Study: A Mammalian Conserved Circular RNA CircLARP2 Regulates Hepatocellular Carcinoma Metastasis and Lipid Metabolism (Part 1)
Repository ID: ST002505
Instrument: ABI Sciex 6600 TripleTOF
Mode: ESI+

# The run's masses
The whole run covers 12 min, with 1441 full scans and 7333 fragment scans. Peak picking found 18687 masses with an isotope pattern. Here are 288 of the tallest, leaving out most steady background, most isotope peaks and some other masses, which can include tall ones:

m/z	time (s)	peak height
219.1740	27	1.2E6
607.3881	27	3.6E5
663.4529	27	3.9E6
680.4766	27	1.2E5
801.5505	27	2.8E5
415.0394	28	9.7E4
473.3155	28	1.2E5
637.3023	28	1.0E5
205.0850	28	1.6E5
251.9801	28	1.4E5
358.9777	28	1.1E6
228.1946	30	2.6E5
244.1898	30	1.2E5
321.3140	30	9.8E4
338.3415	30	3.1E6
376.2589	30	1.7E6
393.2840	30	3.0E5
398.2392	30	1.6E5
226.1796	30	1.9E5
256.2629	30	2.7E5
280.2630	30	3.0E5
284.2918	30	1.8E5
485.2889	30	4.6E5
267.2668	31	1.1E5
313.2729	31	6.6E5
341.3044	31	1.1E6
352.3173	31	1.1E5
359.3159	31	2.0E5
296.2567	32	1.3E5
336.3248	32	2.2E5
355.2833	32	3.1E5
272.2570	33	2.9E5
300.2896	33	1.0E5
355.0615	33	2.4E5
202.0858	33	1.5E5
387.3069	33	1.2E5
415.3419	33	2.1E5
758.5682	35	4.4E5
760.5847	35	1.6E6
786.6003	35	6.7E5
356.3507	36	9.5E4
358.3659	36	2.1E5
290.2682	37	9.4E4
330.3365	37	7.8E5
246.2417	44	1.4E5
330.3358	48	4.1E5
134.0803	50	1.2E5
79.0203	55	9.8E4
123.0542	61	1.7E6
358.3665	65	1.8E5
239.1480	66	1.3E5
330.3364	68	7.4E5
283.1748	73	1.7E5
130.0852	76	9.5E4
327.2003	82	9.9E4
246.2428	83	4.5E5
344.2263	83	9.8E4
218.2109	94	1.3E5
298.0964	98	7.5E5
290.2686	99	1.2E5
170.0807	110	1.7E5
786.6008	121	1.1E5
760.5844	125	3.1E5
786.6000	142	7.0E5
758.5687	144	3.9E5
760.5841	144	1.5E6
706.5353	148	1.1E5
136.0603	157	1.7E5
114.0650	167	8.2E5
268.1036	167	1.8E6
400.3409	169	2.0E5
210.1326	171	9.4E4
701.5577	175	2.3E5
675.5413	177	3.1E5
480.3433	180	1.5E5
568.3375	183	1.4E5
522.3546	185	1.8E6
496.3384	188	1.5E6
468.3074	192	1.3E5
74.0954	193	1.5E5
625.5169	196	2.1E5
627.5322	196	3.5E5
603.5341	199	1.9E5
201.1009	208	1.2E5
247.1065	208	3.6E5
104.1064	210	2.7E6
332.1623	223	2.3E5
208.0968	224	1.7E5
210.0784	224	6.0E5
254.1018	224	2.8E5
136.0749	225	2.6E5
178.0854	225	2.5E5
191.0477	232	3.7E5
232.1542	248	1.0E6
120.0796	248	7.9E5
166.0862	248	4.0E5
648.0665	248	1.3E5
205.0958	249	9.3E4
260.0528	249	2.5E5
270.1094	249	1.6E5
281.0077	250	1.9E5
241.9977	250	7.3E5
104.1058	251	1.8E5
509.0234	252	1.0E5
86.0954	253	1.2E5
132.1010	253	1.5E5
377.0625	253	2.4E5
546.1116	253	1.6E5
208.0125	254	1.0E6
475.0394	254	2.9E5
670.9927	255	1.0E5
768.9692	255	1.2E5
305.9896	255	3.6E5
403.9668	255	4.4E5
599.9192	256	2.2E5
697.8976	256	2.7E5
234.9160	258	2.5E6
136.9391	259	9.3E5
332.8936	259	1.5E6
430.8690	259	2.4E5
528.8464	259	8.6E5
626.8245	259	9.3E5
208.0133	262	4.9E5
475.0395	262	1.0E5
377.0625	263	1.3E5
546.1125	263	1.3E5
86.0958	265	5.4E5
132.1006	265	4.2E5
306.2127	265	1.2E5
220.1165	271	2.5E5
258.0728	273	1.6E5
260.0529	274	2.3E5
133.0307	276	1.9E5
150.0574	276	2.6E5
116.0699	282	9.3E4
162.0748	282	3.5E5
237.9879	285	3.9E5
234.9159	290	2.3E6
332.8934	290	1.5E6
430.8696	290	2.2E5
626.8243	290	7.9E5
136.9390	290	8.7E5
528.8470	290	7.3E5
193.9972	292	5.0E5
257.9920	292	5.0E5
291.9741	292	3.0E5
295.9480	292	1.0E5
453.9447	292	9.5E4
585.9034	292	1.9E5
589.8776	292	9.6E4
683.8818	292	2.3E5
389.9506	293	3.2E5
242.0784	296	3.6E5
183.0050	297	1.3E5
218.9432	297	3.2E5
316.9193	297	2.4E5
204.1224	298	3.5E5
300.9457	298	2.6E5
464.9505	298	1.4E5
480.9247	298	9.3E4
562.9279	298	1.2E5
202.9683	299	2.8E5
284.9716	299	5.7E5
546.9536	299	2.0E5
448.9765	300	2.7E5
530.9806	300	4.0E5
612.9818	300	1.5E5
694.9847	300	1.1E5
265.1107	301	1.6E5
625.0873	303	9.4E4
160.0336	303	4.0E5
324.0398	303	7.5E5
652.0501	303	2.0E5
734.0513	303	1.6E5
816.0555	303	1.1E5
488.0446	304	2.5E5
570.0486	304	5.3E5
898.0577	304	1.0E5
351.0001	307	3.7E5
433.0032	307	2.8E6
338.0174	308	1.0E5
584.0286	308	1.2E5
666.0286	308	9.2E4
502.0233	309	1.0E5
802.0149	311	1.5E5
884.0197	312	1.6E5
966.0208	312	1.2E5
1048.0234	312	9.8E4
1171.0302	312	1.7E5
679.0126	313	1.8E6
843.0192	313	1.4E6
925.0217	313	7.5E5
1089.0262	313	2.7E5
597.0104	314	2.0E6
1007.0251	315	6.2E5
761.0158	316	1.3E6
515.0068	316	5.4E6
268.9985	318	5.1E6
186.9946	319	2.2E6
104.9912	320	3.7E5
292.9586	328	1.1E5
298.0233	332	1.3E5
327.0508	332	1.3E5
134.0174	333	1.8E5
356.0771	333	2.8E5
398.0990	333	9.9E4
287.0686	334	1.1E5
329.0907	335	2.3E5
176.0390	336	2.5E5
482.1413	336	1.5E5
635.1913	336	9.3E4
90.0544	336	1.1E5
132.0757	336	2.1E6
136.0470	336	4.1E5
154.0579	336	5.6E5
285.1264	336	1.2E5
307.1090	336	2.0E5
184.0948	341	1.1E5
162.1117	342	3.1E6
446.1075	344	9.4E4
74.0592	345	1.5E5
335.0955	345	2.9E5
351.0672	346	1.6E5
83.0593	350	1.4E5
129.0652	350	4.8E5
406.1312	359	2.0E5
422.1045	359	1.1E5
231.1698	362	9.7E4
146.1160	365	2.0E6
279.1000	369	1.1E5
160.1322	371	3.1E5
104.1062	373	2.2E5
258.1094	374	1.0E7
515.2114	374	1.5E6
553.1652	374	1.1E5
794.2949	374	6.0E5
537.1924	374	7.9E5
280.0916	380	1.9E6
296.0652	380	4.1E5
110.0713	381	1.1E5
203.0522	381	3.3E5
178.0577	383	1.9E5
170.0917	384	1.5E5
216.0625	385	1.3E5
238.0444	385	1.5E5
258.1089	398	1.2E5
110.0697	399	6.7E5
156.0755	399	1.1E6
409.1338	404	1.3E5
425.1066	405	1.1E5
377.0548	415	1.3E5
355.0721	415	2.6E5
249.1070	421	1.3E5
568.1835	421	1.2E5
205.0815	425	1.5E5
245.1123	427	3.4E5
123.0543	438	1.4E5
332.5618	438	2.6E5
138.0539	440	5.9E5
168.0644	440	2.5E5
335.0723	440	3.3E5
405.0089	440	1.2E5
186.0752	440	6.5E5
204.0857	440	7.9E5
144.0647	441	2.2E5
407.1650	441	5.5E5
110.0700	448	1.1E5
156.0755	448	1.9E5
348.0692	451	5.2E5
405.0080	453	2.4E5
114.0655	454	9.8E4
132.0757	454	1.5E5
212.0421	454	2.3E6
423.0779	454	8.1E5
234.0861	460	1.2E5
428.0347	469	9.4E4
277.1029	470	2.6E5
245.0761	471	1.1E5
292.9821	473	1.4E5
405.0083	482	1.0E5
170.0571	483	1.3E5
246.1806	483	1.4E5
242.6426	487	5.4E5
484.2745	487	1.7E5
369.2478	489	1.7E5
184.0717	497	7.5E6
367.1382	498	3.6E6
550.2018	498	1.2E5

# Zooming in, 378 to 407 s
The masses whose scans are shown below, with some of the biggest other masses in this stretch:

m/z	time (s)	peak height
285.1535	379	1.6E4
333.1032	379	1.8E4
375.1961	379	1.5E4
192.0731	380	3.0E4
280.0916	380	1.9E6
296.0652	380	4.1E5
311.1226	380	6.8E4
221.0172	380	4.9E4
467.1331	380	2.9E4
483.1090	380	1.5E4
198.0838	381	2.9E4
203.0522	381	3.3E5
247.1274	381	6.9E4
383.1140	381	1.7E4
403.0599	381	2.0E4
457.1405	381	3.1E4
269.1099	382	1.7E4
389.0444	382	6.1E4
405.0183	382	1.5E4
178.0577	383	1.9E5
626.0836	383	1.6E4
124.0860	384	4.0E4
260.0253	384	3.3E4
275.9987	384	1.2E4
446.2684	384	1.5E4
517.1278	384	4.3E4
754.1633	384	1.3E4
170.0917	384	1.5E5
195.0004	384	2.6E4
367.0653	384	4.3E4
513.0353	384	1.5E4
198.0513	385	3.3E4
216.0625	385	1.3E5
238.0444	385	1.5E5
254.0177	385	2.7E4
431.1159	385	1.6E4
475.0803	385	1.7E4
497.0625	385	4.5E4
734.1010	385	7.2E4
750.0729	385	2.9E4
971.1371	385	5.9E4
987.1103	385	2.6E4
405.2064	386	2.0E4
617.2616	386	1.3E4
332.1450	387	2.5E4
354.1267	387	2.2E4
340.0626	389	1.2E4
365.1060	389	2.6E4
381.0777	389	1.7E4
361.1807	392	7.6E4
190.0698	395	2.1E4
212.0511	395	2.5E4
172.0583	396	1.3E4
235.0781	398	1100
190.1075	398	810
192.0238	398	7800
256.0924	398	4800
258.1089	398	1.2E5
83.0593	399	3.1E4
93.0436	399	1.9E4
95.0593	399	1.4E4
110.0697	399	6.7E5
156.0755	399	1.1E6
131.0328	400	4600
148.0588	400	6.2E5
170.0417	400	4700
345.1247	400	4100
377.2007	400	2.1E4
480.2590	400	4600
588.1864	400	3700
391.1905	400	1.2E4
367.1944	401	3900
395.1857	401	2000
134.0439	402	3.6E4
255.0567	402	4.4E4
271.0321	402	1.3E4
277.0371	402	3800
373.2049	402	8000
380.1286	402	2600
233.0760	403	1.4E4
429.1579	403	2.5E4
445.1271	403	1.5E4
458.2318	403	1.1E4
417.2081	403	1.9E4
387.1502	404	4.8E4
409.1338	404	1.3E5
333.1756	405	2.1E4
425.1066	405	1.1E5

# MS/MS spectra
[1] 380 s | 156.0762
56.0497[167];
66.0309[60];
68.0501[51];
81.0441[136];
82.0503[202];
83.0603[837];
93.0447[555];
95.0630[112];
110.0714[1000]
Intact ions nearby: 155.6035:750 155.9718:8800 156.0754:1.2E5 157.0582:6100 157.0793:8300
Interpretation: Neutral formula C6H9N3O2 ([M+H]+); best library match histidine, SMILES c1nc[nH]c1CC(N)C(=O)O.
Assigned peaks: m/z 110.0714 C5H8N3+ histidine immonium; m/z 93.0447 C5H5N2+ loss of CH5NO2; m/z 83.0603 C4H7N2+ (*Cc1cnc[nH]1); m/z 81.0441 C4H5N2+ (*Cc1cnc[nH]1); m/z 68.0501 C4H6N+ loss of C2H4N2O2; m/z 56.0497 C3H6N+

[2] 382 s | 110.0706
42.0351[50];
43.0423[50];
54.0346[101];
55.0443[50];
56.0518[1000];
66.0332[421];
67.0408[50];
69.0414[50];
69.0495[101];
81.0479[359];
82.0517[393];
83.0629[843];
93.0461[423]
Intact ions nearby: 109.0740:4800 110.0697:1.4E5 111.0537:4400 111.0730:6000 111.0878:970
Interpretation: Ion formula C5H8N3+; adduct and structure open. This scan alone may not settle the call. Much of the strong signal is not assigned to this ion.

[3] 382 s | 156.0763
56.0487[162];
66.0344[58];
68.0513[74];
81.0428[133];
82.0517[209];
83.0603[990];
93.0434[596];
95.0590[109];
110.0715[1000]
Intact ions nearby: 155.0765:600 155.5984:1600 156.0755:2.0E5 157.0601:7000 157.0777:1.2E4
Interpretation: Putatively histidine (C6H9N3O2, [M+H]+): NC(Cc1cnc[nH]1)C(=O)O.
Assigned peaks: m/z 110.0715 C5H8N3+ histidine immonium; m/z 95.0590 C5H7N2+ loss of CH3NO2; m/z 93.0434 C5H5N2+ loss of CH5NO2; m/z 83.0603 C4H7N2+ (*Cc1cnc[nH]1); m/z 66.0344 C4H4N+ loss of C2H6N2O2; m/z 56.0487 C3H6N+

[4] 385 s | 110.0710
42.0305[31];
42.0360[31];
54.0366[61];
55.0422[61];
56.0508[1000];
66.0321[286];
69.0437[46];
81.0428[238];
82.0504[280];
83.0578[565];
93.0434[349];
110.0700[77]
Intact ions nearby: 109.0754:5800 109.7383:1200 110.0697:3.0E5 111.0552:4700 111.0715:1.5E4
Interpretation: Ion formula C5H8N3+; adduct and structure open. This scan alone may not settle the call. Much of the strong signal is not assigned to this ion.

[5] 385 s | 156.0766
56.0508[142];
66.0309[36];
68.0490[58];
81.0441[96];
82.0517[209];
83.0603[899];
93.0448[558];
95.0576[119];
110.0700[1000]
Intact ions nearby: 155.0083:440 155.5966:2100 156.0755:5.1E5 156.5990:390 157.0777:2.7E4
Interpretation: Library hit: histidine; C6H9N3O2; [M+H]+; NC(Cc1cnc[nH]1)C(=O)O.
Assigned peaks: m/z 110.0700 C5H8N3+ histidine immonium; m/z 93.0448 C5H5N2+ loss of CH5NO2; m/z 83.0603 C4H7N2+ (*Cc1cnc[nH]1); m/z 81.0441 C4H5N2+ (*Cc1cnc[nH]1); m/z 68.0490 C4H6N+ loss of C2H4N2O2; m/z 56.0508 C3H6N+

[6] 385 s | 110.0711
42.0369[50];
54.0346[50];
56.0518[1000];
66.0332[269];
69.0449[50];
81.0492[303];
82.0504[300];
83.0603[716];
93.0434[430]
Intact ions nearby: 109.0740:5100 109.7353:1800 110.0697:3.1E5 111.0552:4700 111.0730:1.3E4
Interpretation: Comes out with scan 5, which has this ion among its fragments, so it may be a piece formed before the scan. Going by this scan only: Ion formula C5H8N3+; adduct and structure open. This scan alone may not settle the call. Much of the strong signal is not assigned to this ion.

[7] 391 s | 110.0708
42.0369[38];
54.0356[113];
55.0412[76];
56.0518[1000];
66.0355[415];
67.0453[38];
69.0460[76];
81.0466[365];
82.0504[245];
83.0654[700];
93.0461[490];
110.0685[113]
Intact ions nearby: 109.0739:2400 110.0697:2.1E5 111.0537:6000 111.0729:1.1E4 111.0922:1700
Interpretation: Comes out with scan 5, whose fragments include this mass, so it may be a piece broken off in the ion source. From this scan alone: Likely formula C5H7N3 ([M+H]+, ion C5H8N3+). Much of the strong signal is not assigned to this ion.

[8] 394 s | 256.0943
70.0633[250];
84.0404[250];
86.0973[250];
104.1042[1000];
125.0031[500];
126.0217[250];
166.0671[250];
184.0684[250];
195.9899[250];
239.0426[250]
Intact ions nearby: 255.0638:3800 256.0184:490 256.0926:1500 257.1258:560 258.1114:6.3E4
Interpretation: Ion formula C8H19NO6P+; adduct and structure open. This scan alone may not settle the call. Much of the strong signal is not assigned to this ion.

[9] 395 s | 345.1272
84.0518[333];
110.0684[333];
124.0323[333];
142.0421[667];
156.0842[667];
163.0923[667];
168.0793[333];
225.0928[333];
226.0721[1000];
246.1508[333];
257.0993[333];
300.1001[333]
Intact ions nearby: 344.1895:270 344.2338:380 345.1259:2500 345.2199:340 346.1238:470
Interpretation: Ion formula C12H22N2NaO8+; adduct and structure open. This ion alone may not settle the call.

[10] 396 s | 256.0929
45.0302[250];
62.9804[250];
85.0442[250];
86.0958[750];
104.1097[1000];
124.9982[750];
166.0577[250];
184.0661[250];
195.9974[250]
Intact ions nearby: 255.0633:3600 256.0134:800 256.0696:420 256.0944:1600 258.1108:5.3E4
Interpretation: Ion formula C8H19NO6P+; adduct and structure open. This scan alone may not settle the call. Much of the strong signal is not assigned to this ion. The spectrum may be mixed.

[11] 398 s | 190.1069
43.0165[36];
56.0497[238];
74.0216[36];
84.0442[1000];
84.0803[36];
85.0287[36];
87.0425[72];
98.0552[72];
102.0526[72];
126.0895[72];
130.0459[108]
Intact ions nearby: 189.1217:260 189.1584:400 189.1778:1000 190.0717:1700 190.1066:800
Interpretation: Ion formula C8H16NO4+; adduct and structure open. Likely class: Carboxylic acids and derivatives.
Assigned peaks: m/z 84.0442 C4H6NO+; m/z 56.0497 C3H6N+

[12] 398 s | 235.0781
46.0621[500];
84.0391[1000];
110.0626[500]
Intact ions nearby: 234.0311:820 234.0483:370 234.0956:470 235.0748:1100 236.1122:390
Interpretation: Ion formula C8H12N4NaO3+; adduct and structure open. This ion alone may not settle the call. Much of the strong signal is not assigned to this ion.

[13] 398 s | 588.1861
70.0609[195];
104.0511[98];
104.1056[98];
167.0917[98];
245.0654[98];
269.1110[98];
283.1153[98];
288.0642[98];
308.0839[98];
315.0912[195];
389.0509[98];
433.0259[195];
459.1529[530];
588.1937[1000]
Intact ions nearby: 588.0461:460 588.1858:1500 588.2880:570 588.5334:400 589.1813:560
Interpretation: Small ions: 104.1056 C5H14NO+. Often a marker: 104.1056 (choline); isomers are possible. No formula scored well. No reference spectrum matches. The spectrum may be mixed.

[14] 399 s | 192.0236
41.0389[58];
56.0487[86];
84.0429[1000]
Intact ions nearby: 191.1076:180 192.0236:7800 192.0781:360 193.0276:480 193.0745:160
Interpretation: Formula candidates: C8H6N3OS+, score 0.23; C6H11NO2PS+, score 0.14. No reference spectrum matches.

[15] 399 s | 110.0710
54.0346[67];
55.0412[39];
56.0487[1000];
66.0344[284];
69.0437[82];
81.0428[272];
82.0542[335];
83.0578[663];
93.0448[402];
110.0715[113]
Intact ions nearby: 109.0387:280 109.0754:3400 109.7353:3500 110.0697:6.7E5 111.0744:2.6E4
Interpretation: This mass peaks at the same time as that of scan 5, which has this ion among its fragments, so it may be a piece formed before the scan. Going by this scan only: Ion formula C5H8N3+; adduct and structure open. May be an in-source fragment.
Assigned peaks: m/z 110.0715 C5H8N3+ precursor; m/z 93.0448 C5H5N2+ loss of NH3; m/z 69.0437 C3H5N2+ loss of C2H3N; m/z 66.0344 C4H4N+ loss of CH4N2; m/z 56.0487 C3H6N+ loss of C2H2N2; m/z 54.0346 C3H4N+ loss of C2H4N2

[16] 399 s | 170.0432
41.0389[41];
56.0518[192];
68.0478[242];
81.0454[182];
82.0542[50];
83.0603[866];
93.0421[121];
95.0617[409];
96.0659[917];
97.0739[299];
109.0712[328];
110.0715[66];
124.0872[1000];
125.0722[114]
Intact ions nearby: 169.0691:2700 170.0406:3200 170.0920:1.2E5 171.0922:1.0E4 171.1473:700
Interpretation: No formula scored well. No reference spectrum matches. The spectrum may be mixed.

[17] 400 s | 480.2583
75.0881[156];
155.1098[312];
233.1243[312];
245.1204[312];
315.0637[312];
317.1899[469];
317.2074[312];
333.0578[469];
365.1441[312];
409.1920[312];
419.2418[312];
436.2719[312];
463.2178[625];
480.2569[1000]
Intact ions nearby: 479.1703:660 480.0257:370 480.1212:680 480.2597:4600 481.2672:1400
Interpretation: Losses from the precursor: CO2 to 436.2719. No formula scored well. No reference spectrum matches.

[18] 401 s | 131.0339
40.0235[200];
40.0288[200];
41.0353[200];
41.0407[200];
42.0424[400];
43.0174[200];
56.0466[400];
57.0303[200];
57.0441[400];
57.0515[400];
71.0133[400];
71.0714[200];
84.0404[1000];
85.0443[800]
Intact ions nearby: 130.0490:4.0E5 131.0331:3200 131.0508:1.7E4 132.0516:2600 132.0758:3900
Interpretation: Ion formula C5H7O4+; adduct and structure open. This ion alone may not settle the call. Much of the strong signal is not assigned to this ion. The spectrum may be mixed.

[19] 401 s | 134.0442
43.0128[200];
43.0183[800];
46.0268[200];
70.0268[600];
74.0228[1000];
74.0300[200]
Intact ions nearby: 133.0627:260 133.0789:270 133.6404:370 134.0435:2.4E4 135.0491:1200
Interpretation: Likely Aspartic acid, NC(CC(=O)O)C(=O)O (C4H7NO4, [M+H]+). Likely class: Carboxylic acids and derivatives. This scan alone may not settle the call.
Assigned peaks: m/z 74.0228 C2H4NO2+ loss of C2H4O2; m/z 43.0183 C2H3O+ loss of C2H5NO3
Ranked candidates for C4H7NO4 [M+H]+: Aspartic acid, NC(CC(=O)O)C(=O)O: 0.77; none of these: 0.23

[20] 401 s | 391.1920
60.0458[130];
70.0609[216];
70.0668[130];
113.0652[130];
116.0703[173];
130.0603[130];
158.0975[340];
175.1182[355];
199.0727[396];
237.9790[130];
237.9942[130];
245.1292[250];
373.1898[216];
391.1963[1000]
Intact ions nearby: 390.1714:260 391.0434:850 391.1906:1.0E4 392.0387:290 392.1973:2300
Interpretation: Small ions: 116.0703 C5H10NO2+, 60.0458 C2H6NO+. No formula scored well. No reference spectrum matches.

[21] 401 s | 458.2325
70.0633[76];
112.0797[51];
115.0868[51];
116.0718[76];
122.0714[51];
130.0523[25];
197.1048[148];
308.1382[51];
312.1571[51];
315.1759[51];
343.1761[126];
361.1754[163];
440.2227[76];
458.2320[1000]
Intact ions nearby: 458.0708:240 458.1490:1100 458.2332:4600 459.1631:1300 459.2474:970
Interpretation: Losses from the precursor: H2O to 440.2227. Small ions: 116.0718 C5H10NO2+, 115.0868 C5H11N2O+. No formula scored well. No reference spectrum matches.

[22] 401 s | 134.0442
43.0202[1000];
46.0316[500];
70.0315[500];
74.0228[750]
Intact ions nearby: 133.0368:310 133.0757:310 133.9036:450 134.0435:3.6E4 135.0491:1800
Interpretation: Ion formula C4H8NO4+; adduct and structure open. This scan alone may not settle the call. Much of the strong signal is not assigned to this ion.

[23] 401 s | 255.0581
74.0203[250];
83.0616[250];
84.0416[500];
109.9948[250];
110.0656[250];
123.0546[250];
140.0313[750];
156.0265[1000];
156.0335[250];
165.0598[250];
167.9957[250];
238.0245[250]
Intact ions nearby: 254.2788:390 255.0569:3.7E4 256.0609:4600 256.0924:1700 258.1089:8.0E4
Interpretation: Likely formula C8H12N2O6 ([M+Na]+, ion C8H12N2NaO6+). This ion alone may not settle the call.
Assigned peaks: m/z 156.0265 C4H7NNaO4+ loss of C4H5NO2; m/z 140.0313 C4H7NNaO3+; m/z 123.0546 C6H7N2O+; m/z 84.0416 C2H7NNaO+; m/z 83.0616 C4H7N2+

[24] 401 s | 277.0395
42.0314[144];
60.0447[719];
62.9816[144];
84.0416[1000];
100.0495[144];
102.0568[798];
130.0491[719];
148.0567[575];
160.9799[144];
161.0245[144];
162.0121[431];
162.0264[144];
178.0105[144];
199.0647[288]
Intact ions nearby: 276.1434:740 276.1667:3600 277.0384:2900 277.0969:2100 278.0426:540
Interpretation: Comes out with scan 23, and together they fit one molecule, C8H12N2O6, as [M+Na]+ there and [M+2Na-H]+ here. Going by this scan only: Small ions: 60.0447 C2H6NO+. No formula scored well. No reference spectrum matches. The spectrum may be mixed.

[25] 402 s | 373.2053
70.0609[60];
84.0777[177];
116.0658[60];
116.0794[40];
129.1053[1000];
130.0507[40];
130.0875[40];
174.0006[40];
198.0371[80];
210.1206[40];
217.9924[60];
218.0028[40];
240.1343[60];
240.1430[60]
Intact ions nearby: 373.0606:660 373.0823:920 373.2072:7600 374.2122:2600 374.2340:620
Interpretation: Ion formula C16H29N4O6+; adduct and structure open. This scan alone may not settle the call. Much of the strong signal is not assigned to this ion.

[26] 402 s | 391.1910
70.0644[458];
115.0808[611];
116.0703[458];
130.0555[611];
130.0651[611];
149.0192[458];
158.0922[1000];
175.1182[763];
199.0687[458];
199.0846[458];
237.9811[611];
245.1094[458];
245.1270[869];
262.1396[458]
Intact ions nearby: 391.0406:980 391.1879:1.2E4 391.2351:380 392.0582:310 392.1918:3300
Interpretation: Small ions: 130.0651 C9H8N+, 116.0703 C5H10NO2+, 70.0644 C4H8N+. Often a marker: 130.0651 (indole methylene), 70.0644 (proline immonium); isomers are possible. No formula scored well. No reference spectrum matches.

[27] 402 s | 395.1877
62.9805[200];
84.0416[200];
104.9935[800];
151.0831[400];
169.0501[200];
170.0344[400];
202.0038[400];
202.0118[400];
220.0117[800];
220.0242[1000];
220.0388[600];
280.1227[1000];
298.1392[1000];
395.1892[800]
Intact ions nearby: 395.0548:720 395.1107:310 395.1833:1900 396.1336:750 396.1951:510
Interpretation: Best ion formula, uncertain: C16H28N4NaO6+. This ion alone may not settle the call.

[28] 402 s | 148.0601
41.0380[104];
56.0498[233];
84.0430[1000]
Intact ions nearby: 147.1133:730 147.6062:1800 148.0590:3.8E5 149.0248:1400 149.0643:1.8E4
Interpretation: Level 2: glutamic acid | C5H9NO4 | [M+H]+ | NC(CCC(=O)O)C(=O)O.
Assigned peaks: m/z 84.0430 C4H6NO+ loss of CH2O2 + H2O; m/z 56.0498 C3H6N+ loss of C2H4O4; m/z 41.0380 C3H5+

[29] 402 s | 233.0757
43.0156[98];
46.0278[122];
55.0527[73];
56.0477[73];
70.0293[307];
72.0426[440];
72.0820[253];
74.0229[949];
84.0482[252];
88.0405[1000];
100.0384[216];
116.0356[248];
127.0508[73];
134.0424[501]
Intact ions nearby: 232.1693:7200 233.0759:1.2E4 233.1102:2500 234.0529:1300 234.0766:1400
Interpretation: Appears at about the same time as scan 23, and together they fit one molecule, C8H12N2O6, as [M+Na]+ there and [M+H]+ here. That would make the ion C8H13N2O6+.
Assigned peaks: m/z 127.0508 C5H7N2O2+; m/z 100.0384 C4H6NO2+; m/z 88.0405 C3H6NO2+; m/z 74.0229 C2H4NO2+; m/z 72.0820 C4H10N+; m/z 70.0293 C3H4NO+; m/z 55.0527 C4H7+; m/z 46.0278 CH4NO+

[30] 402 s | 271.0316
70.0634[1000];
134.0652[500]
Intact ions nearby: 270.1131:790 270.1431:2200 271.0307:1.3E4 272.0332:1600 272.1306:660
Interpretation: Elutes with scan 23, and the two masses fit one molecule, C8H12N2O6, as [M+Na]+ there and [M+K]+ here. That would make the ion C8H12KN2O6+.

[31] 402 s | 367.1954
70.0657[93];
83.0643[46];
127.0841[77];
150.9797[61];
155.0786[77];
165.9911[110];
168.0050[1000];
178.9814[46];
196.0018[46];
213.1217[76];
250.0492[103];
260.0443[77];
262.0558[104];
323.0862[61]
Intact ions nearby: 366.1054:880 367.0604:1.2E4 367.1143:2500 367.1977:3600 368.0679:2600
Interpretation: Best ion formula, uncertain: C17H27N4O5+. This spectrum alone may not be enough to confirm it. The spectrum may be mixed.
Assigned peaks: m/z 213.1217 C10H17N2O3+; m/z 70.0657 C4H8N+
Ranked candidates for C17H26N4O5 [M+H]+: NCC(=O)N1CCCC1C(=O)N1CCCC1C(=O)N1CCCC1C(=O)O: 0.39; none of these: 0.61

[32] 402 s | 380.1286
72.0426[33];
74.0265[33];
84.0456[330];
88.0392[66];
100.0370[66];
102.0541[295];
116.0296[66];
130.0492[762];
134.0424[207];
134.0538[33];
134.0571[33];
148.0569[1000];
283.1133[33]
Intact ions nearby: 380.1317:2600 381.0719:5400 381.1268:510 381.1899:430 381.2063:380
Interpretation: Small ions: 102.0541 C4H8NO2+, 88.0392 C3H6NO2+, 84.0456 C4H6NO+. Often a marker: 84.0456 (glutamate or glutamine fragment); isomers are possible. No formula scored well. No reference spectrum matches.

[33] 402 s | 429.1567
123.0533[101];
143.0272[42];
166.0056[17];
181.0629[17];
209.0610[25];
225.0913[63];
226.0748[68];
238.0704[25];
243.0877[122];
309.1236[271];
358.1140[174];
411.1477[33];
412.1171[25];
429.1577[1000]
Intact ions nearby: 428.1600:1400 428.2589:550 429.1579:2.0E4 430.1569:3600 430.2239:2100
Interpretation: Best ion formula, uncertain: C15H26N4NaO9+. This ion alone may not settle the call.
Assigned peaks: m/z 429.1577 C15H26N4NaO9+ precursor; m/z 411.1477 C15H24N4NaO8+ loss of H2O; m/z 123.0533 C4H8N2NaO+

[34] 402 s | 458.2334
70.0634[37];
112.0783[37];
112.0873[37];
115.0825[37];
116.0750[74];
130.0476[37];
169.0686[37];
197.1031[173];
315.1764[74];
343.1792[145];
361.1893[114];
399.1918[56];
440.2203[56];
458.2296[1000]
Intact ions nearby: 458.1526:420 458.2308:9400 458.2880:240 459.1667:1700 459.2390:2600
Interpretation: No formula scored well. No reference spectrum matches.

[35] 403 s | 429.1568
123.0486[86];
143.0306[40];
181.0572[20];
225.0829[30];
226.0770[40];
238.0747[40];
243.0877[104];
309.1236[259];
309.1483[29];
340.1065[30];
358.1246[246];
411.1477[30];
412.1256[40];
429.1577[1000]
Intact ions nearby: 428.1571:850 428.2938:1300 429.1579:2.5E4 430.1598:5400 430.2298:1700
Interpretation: Best ion formula, uncertain: C15H26N4NaO9+. This ion alone may not settle the call.

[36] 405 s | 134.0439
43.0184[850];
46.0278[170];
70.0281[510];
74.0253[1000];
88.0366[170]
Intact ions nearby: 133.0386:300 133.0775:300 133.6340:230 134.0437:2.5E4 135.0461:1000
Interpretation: Neutral formula C4H7NO4 ([M+H]+); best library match Aspartic acid, SMILES NC(CC(=O)O)C(=O)O.
Assigned peaks: m/z 70.0281 C3H4NO+ loss of CH2O2 + H2O; m/z 46.0278 CH4NO+ loss of C3H4O3; m/z 43.0184 C2H3O+ loss of C2H5NO3

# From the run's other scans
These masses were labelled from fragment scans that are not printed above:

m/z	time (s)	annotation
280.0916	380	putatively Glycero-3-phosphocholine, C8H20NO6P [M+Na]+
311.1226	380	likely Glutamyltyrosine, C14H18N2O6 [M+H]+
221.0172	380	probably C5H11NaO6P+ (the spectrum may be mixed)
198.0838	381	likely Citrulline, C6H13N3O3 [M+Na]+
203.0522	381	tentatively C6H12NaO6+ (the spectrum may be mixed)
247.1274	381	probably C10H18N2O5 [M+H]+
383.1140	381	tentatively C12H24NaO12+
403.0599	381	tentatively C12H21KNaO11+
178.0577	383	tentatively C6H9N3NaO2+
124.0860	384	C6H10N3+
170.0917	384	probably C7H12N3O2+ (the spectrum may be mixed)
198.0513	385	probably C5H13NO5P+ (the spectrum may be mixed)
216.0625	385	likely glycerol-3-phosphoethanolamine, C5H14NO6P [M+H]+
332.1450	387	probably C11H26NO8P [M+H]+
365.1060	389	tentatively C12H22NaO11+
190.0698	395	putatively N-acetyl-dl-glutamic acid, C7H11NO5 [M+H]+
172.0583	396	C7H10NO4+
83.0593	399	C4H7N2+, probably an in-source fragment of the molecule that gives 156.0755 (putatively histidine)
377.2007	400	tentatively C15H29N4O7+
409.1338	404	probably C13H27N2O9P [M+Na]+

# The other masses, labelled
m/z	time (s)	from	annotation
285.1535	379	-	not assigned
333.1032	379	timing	probably [M+Na]+ of the molecule that gives 311.1226 (likely Glutamyltyrosine)
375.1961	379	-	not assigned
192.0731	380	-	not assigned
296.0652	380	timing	probably [M+K]+ of the molecule that gives 280.0916 (putatively Glycero-3-phosphocholine)
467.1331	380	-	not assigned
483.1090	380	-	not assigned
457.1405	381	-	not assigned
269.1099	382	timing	probably [M+Na]+ of the molecule that gives 247.1274 (C10H18N2O5)
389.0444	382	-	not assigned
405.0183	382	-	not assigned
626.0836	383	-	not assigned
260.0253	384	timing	probably [M+2Na-H]+ of the molecule that gives 216.0625 (likely glycerol-3-phosphoethanolamine)
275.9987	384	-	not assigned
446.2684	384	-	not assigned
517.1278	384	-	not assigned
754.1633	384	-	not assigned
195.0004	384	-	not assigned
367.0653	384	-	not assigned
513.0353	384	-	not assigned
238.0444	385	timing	probably [M+Na]+ of the molecule that gives 216.0625 (likely glycerol-3-phosphoethanolamine)
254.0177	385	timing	probably [M+K]+ of the molecule that gives 216.0625 (likely glycerol-3-phosphoethanolamine)
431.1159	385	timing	probably [2M+H]+ of the molecule that gives 216.0625 (likely glycerol-3-phosphoethanolamine)
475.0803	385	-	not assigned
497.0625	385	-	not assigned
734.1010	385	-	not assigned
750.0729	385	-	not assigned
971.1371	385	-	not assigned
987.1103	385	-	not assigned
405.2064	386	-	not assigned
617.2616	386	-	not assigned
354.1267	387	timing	probably [M+Na]+ of the molecule that gives 332.1450 (C11H26NO8P)
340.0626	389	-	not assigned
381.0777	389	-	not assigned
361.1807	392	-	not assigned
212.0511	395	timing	probably [M+Na]+ of the molecule that gives 190.0698 (putatively N-acetyl-dl-glutamic acid)
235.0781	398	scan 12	probably C8H12N4NaO3+ (the spectrum may be mixed)
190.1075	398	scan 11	C8H16NO4+
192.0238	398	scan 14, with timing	probably [M+2Na-H]+ of the molecule that gives 148.0588 (putatively glutamic acid)
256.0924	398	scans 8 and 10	probably C8H19NO6P+ (the spectrum may be mixed)
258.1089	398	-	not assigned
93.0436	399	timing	probably an in-source fragment of the molecule that gives 156.0755 (putatively histidine)
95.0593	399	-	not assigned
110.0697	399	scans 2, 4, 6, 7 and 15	probably C5H7N3 [M+H]+ (the spectrum may be mixed)
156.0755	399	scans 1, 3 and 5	putatively histidine, C6H9N3O2 [M+H]+
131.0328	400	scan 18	probably C5H7O4+ (the spectrum may be mixed)
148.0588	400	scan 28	putatively glutamic acid, C5H9NO4 [M+H]+
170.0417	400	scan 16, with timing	probably [M+Na]+ of the molecule that gives 148.0588 (putatively glutamic acid)
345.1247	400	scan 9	probably C12H22N2NaO8+
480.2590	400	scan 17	not assigned
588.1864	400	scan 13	not assigned
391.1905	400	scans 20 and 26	not assigned
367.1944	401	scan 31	tentatively C17H27N4O5+ (the spectrum may be mixed)
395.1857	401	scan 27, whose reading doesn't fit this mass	not assigned
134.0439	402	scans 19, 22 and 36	likely Aspartic acid, C4H7NO4 [M+H]+
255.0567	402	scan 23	probably C8H12N2O6 [M+Na]+
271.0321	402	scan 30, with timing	probably [M+K]+ of the molecule that gives 255.0567 (C8H12N2O6)
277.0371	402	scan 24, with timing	probably [M+2Na-H]+ of the molecule that gives 255.0567 (C8H12N2O6)
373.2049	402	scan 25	probably C16H29N4O6+ (the spectrum may be mixed)
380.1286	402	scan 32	not assigned
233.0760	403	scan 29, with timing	probably [M+H]+ of the molecule that gives 255.0567 (C8H12N2O6)
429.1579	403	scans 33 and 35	tentatively C15H26N4NaO9+
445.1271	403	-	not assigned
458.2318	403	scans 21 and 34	not assigned
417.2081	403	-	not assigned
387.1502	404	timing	probably [M+H]+ of the molecule that gives 409.1338 (C13H27N2O9P)
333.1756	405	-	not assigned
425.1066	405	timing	probably [M+K]+ of the molecule that gives 409.1338 (C13H27N2O9P)

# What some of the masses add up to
- At 380 s, 2 masses probably come from one molecule, putatively Glycero-3-phosphocholine (C8H20NO6P): 280.0916 [M+Na]+ and 296.0652 [M+K]+.
- At 380 s, 2 masses probably come from one molecule, likely Glutamyltyrosine (C14H18N2O6): 311.1226 [M+H]+ and 333.1032 [M+Na]+.
- At 381 s, 2 masses probably come from one molecule, C10H18N2O5: 247.1274 [M+H]+ and 269.1099 [M+Na]+.
- At 385 s, 5 masses probably come from one molecule, likely glycerol-3-phosphoethanolamine (C5H14NO6P): 216.0625 [M+H]+, 238.0444 [M+Na]+, 254.0177 [M+K]+, 260.0253 [M+2Na-H]+ and 431.1159 [2M+H]+.
- At 387 s, 2 masses probably come from one molecule, C11H26NO8P: 332.1450 [M+H]+ and 354.1267 [M+Na]+.
- At 395 s, 2 masses probably come from one molecule, putatively N-acetyl-dl-glutamic acid (C7H11NO5): 190.0698 [M+H]+ and 212.0511 [M+Na]+.
- At 399 s, 3 masses probably come from one molecule, putatively histidine (C6H9N3O2): 156.0755 [M+H]+, 83.0593 fragment and 93.0436 fragment.
- At 400 s, 3 masses probably come from one molecule, putatively glutamic acid (C5H9NO4): 148.0588 [M+H]+, 170.0417 [M+Na]+ and 192.0238 [M+2Na-H]+.
- At 402 s, 4 masses probably come from one molecule, C8H12N2O6: 255.0567 [M+Na]+, 233.0760 [M+H]+, 271.0321 [M+K]+ and 277.0371 [M+2Na-H]+.
- At 404 s, 3 masses probably come from one molecule, C13H27N2O9P: 409.1338 [M+Na]+, 387.1502 [M+H]+ and 425.1066 [M+K]+.